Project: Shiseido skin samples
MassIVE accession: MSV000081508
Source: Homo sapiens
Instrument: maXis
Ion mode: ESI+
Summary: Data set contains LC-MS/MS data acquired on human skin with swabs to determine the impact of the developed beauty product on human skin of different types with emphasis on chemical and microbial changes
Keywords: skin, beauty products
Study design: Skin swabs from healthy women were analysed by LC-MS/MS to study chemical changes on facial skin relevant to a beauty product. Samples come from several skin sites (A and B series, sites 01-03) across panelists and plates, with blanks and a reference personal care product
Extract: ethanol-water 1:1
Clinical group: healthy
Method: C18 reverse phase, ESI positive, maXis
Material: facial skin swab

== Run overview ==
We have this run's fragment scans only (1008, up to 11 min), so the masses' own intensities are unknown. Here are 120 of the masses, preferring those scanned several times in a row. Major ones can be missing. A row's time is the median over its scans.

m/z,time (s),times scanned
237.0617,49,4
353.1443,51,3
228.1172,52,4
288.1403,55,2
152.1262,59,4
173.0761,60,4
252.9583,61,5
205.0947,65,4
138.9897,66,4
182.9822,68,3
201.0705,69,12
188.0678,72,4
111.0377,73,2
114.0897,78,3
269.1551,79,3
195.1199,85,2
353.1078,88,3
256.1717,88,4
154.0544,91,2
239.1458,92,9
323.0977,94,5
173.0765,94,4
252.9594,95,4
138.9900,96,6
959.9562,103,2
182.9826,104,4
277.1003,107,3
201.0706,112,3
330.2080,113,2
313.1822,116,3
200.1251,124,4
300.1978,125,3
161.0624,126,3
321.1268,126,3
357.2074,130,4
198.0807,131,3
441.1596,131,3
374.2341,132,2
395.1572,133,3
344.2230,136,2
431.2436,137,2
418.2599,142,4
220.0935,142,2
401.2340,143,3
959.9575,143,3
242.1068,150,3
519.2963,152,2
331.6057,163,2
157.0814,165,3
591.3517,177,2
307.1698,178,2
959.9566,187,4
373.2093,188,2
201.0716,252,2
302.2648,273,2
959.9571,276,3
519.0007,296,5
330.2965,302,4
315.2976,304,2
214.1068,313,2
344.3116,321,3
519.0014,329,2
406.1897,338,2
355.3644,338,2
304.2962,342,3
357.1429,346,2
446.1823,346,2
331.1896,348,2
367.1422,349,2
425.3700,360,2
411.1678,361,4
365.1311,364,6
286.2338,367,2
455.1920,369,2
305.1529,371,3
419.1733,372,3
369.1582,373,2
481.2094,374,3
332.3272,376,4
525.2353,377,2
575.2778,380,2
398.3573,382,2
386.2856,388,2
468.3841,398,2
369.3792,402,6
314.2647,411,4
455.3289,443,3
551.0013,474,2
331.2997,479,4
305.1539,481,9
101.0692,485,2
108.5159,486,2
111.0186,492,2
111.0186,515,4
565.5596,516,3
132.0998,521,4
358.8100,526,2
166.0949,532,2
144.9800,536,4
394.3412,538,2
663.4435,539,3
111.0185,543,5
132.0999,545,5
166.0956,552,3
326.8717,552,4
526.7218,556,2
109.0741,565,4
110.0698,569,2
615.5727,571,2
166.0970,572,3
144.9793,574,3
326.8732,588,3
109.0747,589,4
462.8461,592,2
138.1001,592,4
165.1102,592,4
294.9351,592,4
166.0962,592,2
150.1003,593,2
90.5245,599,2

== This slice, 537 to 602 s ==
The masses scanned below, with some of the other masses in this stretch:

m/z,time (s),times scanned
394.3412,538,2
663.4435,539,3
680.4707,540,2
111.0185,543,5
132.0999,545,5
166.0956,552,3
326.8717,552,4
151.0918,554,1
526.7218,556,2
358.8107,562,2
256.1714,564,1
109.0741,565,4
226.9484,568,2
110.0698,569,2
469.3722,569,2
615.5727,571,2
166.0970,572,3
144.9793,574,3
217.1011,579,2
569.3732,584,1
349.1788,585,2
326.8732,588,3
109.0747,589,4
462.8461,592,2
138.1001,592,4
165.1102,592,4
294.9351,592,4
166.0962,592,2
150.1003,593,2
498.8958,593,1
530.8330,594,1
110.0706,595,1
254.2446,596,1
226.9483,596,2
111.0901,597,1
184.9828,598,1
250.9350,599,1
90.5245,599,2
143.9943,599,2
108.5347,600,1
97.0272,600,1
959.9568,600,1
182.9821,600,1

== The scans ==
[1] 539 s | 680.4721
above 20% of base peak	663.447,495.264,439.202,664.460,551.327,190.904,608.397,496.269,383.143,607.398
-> Best ion formula, uncertain: C42H67NO4P+. This ion alone may not settle the call.

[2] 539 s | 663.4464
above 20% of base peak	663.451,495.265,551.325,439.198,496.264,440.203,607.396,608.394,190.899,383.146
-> Best ion formula, uncertain: C42H64O4P+. This scan alone may not settle the call.

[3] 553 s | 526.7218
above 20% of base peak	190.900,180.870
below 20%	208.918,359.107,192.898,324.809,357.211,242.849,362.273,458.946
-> Reads as inorganic or metal-containing ion. This scan alone may not settle the call.

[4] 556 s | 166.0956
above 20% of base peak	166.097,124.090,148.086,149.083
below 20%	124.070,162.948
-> Best ion formula, uncertain: C8H12N3O+. This scan alone may not settle the call.

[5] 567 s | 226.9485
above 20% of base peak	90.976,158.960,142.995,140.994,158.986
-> Reads as salt cluster ion. This scan alone may not settle the call.

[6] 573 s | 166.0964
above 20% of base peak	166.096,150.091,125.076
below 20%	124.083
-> Ion formula C8H12N3O+; adduct and structure open. This scan alone may not settle the call.

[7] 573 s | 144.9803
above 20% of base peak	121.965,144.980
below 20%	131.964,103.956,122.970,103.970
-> Reads as inorganic or metal-containing ion.

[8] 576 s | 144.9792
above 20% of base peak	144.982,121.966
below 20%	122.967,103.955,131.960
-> Reads as inorganic or metal-containing ion. This scan alone may not settle the call.

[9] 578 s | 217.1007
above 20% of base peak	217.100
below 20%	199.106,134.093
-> Reads as inorganic or metal-containing ion. This scan alone may not settle the call.

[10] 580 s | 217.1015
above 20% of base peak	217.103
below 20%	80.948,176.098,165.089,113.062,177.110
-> Reads as inorganic or metal-containing ion. This scan alone may not settle the call.

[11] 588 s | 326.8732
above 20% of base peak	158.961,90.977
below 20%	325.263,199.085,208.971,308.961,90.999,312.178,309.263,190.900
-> Reads as inorganic or metal-containing ion.

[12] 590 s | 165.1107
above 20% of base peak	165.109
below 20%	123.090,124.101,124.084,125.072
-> C6H14N4Na+; most likely C6H14N4 as [M+Na]+. No structure assigned. This scan alone may not settle the call.

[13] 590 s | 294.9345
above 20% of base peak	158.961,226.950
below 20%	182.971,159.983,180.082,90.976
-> Likely salt cluster ion: C4H4O8Na5+. This scan alone may not settle the call.

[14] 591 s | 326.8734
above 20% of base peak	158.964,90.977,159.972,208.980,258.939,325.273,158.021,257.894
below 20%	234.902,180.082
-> Likely salt cluster ion: C2H4O4Cl2F3Na3K+. This scan alone may not settle the call.

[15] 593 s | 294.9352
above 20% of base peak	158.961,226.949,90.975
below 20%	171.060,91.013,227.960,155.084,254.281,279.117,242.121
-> Reads as inorganic or metal-containing ion.

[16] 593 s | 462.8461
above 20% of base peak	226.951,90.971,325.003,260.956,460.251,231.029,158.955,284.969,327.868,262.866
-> Reads as inorganic or metal-containing ion. This scan alone may not settle the call.

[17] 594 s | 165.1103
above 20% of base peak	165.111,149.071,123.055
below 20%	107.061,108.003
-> Best ion formula, uncertain: C6H14N4Na+. This scan alone may not settle the call.

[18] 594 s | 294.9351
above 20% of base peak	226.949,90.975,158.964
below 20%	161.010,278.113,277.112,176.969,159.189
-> Reads as inorganic or metal-containing ion.

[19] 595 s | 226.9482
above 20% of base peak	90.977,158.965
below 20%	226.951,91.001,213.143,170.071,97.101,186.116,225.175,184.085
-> Reads as inorganic or metal-containing ion. This scan alone may not settle the call.

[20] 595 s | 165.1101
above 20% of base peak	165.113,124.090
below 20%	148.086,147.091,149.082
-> Best ion formula, uncertain: C6H14N4Na+. This scan alone may not settle the call.

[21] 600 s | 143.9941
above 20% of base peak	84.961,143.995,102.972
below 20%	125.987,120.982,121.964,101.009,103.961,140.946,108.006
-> Reads as inorganic or metal-containing ion.

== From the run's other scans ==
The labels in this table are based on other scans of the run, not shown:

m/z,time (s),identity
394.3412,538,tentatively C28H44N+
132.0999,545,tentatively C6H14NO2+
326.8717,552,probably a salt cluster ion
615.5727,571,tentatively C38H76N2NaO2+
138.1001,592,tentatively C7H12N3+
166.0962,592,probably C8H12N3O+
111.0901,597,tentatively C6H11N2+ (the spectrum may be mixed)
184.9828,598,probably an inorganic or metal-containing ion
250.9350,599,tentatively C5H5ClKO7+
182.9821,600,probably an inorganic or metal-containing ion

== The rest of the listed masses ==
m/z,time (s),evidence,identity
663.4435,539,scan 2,tentatively C42H64O4P+
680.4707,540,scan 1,tentatively C42H67NO4P+
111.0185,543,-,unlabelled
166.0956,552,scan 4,tentatively C8H12N3O+
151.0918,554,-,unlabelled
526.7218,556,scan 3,probably an inorganic or metal-containing ion
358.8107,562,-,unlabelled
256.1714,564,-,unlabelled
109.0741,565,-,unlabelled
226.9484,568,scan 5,probably a salt cluster ion
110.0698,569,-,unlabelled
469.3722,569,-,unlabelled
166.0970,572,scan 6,probably C8H12N3O+
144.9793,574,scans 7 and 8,probably an inorganic or metal-containing ion
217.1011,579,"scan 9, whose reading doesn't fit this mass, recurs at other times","unlabelled (perhaps background, or a peak's tail)"
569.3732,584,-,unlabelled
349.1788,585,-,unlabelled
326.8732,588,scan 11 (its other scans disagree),probably an inorganic or metal-containing ion
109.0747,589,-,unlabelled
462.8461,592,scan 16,probably an inorganic or metal-containing ion
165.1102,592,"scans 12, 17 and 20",probably C6H14N4 [M+Na]+
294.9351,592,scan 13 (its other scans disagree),probably a salt cluster ion
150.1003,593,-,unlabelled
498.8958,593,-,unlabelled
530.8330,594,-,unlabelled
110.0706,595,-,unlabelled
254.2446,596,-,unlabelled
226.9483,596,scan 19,probably an inorganic or metal-containing ion
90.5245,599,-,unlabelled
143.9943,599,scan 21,probably an inorganic or metal-containing ion
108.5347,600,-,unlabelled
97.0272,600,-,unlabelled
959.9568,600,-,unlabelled